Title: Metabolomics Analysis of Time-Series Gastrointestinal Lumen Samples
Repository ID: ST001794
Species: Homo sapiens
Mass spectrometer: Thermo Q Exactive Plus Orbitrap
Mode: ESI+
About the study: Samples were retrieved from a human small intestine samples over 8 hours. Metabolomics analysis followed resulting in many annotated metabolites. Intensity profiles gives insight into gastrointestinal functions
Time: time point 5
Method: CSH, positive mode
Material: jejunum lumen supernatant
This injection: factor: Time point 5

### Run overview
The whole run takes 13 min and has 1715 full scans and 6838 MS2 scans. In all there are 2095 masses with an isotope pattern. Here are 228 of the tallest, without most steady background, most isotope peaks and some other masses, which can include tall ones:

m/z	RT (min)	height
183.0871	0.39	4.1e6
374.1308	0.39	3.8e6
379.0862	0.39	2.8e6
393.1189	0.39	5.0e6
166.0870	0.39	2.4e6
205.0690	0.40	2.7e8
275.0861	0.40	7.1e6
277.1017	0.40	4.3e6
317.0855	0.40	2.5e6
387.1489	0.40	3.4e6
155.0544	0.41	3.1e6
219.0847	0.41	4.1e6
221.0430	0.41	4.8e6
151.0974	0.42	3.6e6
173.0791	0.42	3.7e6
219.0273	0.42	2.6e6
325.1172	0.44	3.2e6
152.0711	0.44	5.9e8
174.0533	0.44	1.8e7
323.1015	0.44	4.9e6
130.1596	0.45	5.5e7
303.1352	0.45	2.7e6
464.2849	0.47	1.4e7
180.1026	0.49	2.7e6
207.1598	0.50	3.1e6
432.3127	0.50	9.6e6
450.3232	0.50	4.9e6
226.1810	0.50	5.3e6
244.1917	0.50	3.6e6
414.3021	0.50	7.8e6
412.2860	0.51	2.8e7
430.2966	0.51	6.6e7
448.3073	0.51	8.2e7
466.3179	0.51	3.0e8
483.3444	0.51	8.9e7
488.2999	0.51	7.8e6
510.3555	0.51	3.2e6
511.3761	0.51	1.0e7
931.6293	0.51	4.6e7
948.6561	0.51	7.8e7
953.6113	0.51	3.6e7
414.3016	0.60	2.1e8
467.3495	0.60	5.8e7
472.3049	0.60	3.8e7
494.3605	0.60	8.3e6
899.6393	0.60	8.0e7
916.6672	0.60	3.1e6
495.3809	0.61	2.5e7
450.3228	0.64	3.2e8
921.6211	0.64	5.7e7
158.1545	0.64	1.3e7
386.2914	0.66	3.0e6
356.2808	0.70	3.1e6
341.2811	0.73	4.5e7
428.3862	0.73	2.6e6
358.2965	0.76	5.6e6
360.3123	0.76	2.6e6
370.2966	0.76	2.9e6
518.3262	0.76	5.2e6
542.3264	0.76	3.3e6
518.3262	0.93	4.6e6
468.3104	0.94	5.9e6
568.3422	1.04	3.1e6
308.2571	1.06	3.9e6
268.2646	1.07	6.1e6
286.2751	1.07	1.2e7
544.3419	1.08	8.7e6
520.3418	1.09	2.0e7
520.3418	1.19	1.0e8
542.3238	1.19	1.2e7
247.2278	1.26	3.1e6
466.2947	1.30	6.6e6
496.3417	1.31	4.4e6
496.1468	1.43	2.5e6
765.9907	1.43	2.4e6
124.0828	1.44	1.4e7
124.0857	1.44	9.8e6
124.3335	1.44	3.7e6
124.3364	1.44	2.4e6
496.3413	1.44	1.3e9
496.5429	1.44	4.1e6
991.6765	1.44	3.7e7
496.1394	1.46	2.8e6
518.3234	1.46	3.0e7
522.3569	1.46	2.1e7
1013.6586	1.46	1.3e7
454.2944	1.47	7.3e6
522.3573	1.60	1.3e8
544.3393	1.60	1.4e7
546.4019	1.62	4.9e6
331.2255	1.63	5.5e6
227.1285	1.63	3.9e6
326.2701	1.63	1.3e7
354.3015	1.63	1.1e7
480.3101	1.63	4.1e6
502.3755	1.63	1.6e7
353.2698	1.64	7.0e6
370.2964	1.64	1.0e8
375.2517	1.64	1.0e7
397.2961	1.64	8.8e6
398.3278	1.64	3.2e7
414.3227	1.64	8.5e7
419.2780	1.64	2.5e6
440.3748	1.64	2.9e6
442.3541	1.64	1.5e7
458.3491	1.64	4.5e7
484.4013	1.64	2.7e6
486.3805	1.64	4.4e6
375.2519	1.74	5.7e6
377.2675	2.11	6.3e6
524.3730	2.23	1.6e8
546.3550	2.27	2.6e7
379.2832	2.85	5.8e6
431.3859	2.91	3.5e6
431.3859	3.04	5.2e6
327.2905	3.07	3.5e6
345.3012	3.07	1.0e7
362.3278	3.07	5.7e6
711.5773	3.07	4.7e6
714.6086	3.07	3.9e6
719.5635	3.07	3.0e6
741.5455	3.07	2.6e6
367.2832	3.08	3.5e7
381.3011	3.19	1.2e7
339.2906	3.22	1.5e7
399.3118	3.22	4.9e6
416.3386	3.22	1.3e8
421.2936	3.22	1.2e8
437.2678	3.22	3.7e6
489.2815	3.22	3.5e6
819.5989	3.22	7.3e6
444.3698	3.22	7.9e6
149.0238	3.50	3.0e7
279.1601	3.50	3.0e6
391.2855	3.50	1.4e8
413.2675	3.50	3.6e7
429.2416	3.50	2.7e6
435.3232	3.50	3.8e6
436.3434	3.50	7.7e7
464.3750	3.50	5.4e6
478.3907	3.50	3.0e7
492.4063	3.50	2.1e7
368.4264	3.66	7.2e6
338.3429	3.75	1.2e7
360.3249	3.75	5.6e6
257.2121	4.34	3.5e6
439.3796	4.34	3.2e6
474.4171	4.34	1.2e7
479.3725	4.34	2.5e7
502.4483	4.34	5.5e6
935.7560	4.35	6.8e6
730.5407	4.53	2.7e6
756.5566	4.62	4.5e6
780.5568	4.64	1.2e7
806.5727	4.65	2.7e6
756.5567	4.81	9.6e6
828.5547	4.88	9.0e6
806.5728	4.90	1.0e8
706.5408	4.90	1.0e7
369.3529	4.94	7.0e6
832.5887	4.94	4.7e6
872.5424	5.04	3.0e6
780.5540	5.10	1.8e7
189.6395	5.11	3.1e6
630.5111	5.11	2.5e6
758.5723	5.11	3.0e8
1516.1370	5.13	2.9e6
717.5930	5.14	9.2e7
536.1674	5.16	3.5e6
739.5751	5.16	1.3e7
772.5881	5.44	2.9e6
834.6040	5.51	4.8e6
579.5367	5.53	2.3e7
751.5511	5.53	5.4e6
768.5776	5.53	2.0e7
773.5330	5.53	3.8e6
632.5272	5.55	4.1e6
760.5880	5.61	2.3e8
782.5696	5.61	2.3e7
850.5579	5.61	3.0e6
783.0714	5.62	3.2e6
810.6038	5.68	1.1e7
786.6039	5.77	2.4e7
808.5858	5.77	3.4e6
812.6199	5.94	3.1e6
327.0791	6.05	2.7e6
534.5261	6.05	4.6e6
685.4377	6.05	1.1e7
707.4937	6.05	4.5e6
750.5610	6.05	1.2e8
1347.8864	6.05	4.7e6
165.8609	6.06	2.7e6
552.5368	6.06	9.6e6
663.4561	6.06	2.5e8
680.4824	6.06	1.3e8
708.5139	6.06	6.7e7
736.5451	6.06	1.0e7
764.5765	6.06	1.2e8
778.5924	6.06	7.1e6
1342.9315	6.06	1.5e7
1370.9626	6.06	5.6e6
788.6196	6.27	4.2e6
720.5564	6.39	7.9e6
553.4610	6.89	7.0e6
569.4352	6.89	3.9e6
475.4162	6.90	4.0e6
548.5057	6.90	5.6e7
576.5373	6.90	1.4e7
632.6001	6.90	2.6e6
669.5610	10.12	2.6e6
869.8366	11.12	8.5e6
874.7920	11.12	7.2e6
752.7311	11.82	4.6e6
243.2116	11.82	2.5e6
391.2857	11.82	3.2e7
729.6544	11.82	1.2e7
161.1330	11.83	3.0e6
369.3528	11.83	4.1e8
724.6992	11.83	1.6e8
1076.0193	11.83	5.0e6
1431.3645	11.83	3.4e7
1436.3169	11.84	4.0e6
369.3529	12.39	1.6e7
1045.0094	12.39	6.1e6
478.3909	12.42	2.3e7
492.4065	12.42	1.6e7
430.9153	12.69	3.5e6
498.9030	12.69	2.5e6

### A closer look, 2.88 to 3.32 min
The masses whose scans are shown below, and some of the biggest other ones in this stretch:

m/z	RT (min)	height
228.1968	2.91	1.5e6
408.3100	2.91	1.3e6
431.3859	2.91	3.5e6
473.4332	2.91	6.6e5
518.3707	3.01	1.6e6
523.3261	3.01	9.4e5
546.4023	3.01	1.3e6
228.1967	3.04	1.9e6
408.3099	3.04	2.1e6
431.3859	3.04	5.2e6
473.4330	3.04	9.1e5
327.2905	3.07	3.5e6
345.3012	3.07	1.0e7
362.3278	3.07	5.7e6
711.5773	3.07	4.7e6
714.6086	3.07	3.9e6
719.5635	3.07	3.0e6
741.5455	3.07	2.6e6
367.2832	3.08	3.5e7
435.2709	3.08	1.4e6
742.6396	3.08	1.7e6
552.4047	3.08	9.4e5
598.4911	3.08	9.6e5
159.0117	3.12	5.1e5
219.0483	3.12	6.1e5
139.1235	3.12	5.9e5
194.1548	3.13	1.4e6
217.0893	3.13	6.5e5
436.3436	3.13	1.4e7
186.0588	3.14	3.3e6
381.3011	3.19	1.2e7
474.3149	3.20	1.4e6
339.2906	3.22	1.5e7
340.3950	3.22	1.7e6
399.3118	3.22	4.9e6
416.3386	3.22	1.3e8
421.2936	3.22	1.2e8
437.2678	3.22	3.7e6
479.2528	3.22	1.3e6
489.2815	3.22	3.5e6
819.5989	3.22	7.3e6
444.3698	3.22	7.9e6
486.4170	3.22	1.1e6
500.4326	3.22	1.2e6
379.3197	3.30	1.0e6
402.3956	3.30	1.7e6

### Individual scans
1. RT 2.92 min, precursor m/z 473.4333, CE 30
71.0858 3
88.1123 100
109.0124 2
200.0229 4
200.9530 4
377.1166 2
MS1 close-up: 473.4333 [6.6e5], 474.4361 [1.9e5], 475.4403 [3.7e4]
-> By mass alone: 88.1123 C5H14N+. Candidate ion formulas, none certain: C27H57N2O4+ 0.84. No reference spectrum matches.

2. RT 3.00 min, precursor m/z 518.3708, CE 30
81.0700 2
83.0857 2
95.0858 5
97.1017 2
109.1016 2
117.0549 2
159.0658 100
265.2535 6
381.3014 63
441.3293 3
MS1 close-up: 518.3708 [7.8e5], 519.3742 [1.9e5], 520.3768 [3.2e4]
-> Peaks explained: 381.3014 C23H41O4+, 265.2535 C18H33O+, 159.0658 C7H11O4+. Ion formula C27H52NO8+; adduct and structure open.

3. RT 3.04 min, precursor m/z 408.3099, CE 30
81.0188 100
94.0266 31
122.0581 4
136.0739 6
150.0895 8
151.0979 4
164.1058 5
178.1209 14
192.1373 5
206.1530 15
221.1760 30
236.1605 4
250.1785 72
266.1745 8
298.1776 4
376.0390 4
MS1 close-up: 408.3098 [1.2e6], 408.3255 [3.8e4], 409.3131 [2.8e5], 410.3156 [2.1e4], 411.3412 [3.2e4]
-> Candidate ion formulas, none certain: C22H43NNaO4+ 0.14. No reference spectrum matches.

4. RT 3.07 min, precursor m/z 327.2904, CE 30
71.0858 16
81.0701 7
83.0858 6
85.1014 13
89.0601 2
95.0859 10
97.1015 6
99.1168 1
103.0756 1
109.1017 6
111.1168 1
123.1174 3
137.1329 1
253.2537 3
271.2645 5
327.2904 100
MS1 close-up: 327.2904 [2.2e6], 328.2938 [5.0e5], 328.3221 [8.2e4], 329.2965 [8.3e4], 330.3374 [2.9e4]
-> Assigned ions: 95.0859 C7H11+, 85.1014 C6H13+, 71.0858 C5H11+. Ion formula C20H39O3+; adduct and structure open. Class: Glycerolipids.

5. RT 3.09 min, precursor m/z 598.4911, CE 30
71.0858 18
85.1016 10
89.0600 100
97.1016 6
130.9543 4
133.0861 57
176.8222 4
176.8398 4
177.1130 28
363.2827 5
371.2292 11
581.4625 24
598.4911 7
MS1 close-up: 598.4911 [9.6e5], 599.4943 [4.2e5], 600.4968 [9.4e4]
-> Assigned product ions: 371.2292 C16H35O9+, 85.1016 C6H13+, 71.0858 C5H11+. Tentatively CCCCCCCCCCCCCCCOCCOCCOCCOCCOCCOCCOCCOCCO or a related isomer (C31H64O9, [M+NH4]+). Class: Organooxygen compounds.

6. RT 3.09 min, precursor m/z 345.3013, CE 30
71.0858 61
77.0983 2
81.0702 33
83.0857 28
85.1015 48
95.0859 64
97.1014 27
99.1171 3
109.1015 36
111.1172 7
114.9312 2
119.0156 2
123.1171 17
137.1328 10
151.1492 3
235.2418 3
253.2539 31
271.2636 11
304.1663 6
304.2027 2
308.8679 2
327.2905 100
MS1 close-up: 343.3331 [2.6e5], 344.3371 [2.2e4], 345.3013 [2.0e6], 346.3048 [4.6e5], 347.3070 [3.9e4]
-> Precursor loses H2O to 327.2905. Fragment formulas: 327.2905 C20H39O3+, 95.0859 C7H11+. Likely the lipid MG 17:0 (C20H40O4, [M+H]+).

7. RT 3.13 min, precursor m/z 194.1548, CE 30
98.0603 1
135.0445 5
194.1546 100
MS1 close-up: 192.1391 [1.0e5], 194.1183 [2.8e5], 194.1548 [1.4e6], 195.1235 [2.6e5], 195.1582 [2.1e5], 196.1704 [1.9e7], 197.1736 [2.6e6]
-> Ion formula C12H20NO+; adduct and structure open. Possibly formed in the source.

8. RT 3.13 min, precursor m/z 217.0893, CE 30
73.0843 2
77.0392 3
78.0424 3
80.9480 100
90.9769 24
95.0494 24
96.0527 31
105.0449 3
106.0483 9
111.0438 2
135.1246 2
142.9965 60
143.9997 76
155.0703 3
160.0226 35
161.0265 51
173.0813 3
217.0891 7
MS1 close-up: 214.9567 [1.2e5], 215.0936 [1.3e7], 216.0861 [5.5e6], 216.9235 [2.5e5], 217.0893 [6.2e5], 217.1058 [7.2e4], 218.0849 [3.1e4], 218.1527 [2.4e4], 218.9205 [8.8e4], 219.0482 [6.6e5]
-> Precursor loses C4H8 to 161.0265. By mass alone: 95.0494 C6H7O+. No confident formula. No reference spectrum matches.

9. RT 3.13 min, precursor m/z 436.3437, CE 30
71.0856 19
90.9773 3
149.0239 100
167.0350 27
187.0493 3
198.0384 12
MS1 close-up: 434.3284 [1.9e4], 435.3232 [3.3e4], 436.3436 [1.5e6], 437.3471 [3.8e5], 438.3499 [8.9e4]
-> Fragment formulas: 167.0350 C8H7O4+, 149.0239 C8H5O3+, 71.0856 C5H11+. Likely formula C26H42O4 ([M+NH4]+, ion C26H46NO4+). Class: Benzene and substituted derivatives.
Possible structures for C26H42O4 [M+NH4]+ (probability): Dinonyl phthalate, CCCCCCCCCOC(=O)c1ccccc1C(=O)OCCCCCCCCC 0.11 | Octyl decyl phthalate, CCCCCCCCCCOC(=O)c1ccccc1C(=O)OCCCCCCCC 0.05 | 1-O-heptyl 2-O-undecyl benzene-1,2-dicarboxylate, CCCCCCCCCCCOC(=O)c1ccccc1C(=O)OCCCCCCC 0.04 | bis(2-ethylheptyl) benzene-1,2-dicarboxylate, CCCCCC(CC)COC(=O)c1ccccc1C(=O)OCC(CC)CCCCC 0.03 | none of these 0.77

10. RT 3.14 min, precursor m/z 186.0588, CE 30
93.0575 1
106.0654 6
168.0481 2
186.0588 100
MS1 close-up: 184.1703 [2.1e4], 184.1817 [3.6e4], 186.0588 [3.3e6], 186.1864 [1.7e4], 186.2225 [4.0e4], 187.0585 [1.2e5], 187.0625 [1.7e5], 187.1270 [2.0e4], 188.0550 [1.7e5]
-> Precursor loses H2O to 168.0481. Tentative composition C8H12NO2S+. The call may need more than this one scan.

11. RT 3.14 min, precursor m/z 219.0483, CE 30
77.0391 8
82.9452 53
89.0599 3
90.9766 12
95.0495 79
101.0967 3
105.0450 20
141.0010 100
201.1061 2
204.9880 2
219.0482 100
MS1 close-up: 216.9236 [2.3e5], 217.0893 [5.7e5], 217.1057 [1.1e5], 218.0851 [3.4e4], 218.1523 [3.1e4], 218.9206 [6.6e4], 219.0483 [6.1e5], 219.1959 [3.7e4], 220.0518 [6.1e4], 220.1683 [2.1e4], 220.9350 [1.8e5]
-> Precursor loses C6H6 to 141.0010. Assigned ions: 141.0010 C6H5O2S+, 95.0495 C6H7O+, 77.0391 C6H5+. Likely Diphenylsulfone, O=S(=O)(c1ccccc1)c1ccccc1 (C12H10O2S, [M+H]+). Class: Benzene and substituted derivatives.
Possible structures for C12H10O2S [M+H]+ (probability): Diphenylsulfone, O=S(=O)(c1ccccc1)c1ccccc1 0.86 | none of these 0.14

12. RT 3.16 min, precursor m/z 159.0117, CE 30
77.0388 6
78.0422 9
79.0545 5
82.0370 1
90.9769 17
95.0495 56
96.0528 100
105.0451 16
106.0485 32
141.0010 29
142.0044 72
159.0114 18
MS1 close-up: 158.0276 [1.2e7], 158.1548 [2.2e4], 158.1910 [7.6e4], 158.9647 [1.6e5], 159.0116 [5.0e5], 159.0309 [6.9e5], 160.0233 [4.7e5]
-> Ion formula C6H7O3S+; adduct and structure open. Some main peaks are unassigned, so the spectrum may be mixed. The spectrum may be mixed.

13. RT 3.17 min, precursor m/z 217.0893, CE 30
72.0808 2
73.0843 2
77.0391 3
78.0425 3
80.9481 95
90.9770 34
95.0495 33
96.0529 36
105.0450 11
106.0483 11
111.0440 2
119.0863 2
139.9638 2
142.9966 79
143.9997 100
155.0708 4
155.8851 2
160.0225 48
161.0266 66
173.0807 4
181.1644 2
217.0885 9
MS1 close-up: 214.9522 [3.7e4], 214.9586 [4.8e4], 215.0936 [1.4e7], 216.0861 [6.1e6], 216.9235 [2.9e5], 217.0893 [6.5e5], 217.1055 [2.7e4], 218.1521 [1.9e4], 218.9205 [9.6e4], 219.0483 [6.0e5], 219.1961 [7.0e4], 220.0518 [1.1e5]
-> Precursor loses C4H8 to 161.0266. By mass alone: 95.0495 C6H7O+. No confident formula. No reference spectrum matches.

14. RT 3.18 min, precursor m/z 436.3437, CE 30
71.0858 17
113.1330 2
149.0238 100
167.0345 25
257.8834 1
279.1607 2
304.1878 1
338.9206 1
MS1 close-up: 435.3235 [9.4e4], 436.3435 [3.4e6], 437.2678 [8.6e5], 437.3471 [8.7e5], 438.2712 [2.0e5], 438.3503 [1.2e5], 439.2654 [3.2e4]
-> Likely formula C26H42O4 ([M+NH4]+, ion C26H46NO4+). Class: Benzene and substituted derivatives.
Possible structures for C26H42O4 [M+NH4]+ (probability): Dinonyl phthalate, CCCCCCCCCOC(=O)c1ccccc1C(=O)OCCCCCCCCC 0.11 | Octyl decyl phthalate, CCCCCCCCCCOC(=O)c1ccccc1C(=O)OCCCCCCCC 0.05 | 1-O-heptyl 2-O-undecyl benzene-1,2-dicarboxylate, CCCCCCCCCCCOC(=O)c1ccccc1C(=O)OCCCCCCC 0.04 | bis(2-ethylheptyl) benzene-1,2-dicarboxylate, CCCCCC(CC)COC(=O)c1ccccc1C(=O)OCC(CC)CCCCC 0.03 | none of these 0.77

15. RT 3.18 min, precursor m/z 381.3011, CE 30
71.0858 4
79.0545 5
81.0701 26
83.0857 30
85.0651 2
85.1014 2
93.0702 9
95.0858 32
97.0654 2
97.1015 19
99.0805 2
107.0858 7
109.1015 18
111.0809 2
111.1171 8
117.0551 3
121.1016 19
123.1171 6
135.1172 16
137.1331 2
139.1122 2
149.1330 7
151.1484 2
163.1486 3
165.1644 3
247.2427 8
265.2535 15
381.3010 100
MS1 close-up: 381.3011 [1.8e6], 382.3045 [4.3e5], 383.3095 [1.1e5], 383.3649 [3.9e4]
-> Fragments: 97.1015 C7H13+, 95.0858 C7H11+, 83.0857 C6H11+, 81.0701 C6H9+. Ion formula C23H41O4+; adduct and structure open. Class: Glycerolipids.

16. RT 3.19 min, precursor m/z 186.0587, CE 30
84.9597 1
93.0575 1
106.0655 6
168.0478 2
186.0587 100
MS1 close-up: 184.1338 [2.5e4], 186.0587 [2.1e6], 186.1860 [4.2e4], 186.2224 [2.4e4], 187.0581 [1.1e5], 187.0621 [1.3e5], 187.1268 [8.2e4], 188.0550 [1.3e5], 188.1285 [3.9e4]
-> Precursor loses H2O to 168.0478. Tentative composition C8H12NO2S+. The call may need more than this one scan.

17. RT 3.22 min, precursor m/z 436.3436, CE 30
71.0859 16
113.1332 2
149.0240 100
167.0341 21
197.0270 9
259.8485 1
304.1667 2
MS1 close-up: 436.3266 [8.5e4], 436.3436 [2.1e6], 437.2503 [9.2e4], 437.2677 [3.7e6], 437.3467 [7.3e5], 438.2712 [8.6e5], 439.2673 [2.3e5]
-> Assigned product ions: 167.0341 C8H7O4+, 149.0240 C8H5O3+. Likely formula C26H42O4 ([M+NH4]+, ion C26H46NO4+). Class: Benzene and substituted derivatives.
Possible structures for C26H42O4 [M+NH4]+ (probability): Dinonyl phthalate, CCCCCCCCCOC(=O)c1ccccc1C(=O)OCCCCCCCCC 0.11 | Octyl decyl phthalate, CCCCCCCCCCOC(=O)c1ccccc1C(=O)OCCCCCCCC 0.05 | 1-O-heptyl 2-O-undecyl benzene-1,2-dicarboxylate, CCCCCCCCCCCOC(=O)c1ccccc1C(=O)OCCCCCCC 0.04 | bis(2-ethylheptyl) benzene-1,2-dicarboxylate, CCCCCC(CC)COC(=O)c1ccccc1C(=O)OCC(CC)CCCCC 0.03 | none of these 0.77

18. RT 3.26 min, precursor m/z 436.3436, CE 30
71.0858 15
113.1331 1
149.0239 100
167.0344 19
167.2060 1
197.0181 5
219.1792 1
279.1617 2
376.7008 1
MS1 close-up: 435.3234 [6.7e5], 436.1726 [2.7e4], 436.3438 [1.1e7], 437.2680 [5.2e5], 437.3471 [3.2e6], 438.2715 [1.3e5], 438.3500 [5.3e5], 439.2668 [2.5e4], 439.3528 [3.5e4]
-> Fragments: 167.0344 C8H7O4+, 149.0239 C8H5O3+. Likely formula C26H42O4 ([M+NH4]+, ion C26H46NO4+). Class: Benzene and substituted derivatives.
Possible structures for C26H42O4 [M+NH4]+ (probability): Dinonyl phthalate, CCCCCCCCCOC(=O)c1ccccc1C(=O)OCCCCCCCCC 0.11 | Octyl decyl phthalate, CCCCCCCCCCOC(=O)c1ccccc1C(=O)OCCCCCCCC 0.05 | 1-O-heptyl 2-O-undecyl benzene-1,2-dicarboxylate, CCCCCCCCCCCOC(=O)c1ccccc1C(=O)OCCCCCCC 0.04 | bis(2-ethylheptyl) benzene-1,2-dicarboxylate, CCCCCC(CC)COC(=O)c1ccccc1C(=O)OCC(CC)CCCCC 0.03 | none of these 0.77

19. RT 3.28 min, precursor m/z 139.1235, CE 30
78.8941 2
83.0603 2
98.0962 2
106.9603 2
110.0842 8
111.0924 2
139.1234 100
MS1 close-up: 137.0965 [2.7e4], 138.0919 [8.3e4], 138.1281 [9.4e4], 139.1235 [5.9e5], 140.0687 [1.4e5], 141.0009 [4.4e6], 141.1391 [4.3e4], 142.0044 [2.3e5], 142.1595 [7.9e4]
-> Assigned product ions: 111.0924 C6H11N2+, 98.0962 C6H12N+, 83.0603 C4H7N2+. Ion formula C8H15N2+; adduct and structure open.

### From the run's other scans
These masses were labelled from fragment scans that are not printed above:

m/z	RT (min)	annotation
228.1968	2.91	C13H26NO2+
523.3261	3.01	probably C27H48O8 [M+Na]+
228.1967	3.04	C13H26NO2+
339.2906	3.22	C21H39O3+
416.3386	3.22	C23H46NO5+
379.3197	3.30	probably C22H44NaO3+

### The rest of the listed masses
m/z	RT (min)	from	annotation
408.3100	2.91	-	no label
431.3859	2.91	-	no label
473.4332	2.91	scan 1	no label
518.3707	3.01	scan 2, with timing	probably [M+NH4]+ of the molecule that gives 523.3261 (C27H48O8)
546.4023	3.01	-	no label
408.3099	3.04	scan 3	no label
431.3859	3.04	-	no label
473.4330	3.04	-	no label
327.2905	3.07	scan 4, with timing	probably [M+H-H2O]+ of the molecule that gives 345.3012 (likely MG 17:0)
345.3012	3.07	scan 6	likely MG 17:0, C20H40O4 [M+H]+
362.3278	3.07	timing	probably [M+NH4]+ of the molecule that gives 345.3012 (likely MG 17:0)
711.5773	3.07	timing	probably [2M+Na]+ of the molecule that gives 345.3012 (likely MG 17:0)
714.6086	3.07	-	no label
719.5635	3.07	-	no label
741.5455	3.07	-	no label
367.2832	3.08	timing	probably [M+Na]+ of the molecule that gives 345.3012 (likely MG 17:0)
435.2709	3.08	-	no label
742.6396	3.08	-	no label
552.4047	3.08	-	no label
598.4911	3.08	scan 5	tentatively CCCCCCCCCCCCCCCOCCOCCOCCOCCOCCOCCOCCOCCO or an isomer, C31H64O9 [M+NH4]+, usually a lab contaminant
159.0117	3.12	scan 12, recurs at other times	probably C6H7O3S+ (the spectrum may be mixed) (perhaps background, or a peak's tail)
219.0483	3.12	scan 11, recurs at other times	likely Diphenylsulfone, C12H10O2S [M+H]+, usually a lab contaminant (perhaps background, or a peak's tail)
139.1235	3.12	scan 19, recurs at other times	C8H15N2+ (perhaps background, or a peak's tail)
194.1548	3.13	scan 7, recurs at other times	probably C12H20NO+ (perhaps background, or a peak's tail)
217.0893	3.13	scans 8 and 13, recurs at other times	no label (perhaps background, or a peak's tail)
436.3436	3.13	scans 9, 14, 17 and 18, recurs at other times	probably C26H42O4 [M+NH4]+ (perhaps background, or a peak's tail)
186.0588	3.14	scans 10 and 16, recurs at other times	tentatively C8H12NO2S+ (perhaps background, or a peak's tail)
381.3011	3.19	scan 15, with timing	probably [M+H-H2O]+ of the molecule that gives 416.3386 (C23H42O5)
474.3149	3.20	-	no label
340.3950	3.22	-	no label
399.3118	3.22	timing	probably [M+H]+ of the molecule that gives 416.3386 (C23H42O5)
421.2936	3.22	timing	probably [M+Na]+ of the molecule that gives 416.3386 (C23H42O5)
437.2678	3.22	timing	probably [M+K]+ of the molecule that gives 416.3386 (C23H42O5)
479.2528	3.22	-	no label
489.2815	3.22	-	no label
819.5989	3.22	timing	probably [2M+Na]+ of the molecule that gives 416.3386 (C23H42O5)
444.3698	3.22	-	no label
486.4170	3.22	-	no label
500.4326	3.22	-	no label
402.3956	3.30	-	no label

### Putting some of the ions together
- At 3.01 min, 2 masses probably come from one molecule, C27H48O8: 523.3261 [M+Na]+ and 518.3707 [M+NH4]+.
- At 3.07 min, 5 masses probably come from one molecule, likely MG 17:0 (C20H40O4): 345.3012 [M+H]+, 367.2832 [M+Na]+, 362.3278 [M+NH4]+, 327.2905 [M+H-H2O]+ and 711.5773 [2M+Na]+.
- At 3.22 min, 6 masses probably come from one molecule, C23H42O5: 416.3386 [M+NH4]+, 399.3118 [M+H]+, 421.2936 [M+Na]+, 437.2678 [M+K]+, 381.3011 [M+H-H2O]+ and 819.5989 [2M+Na]+.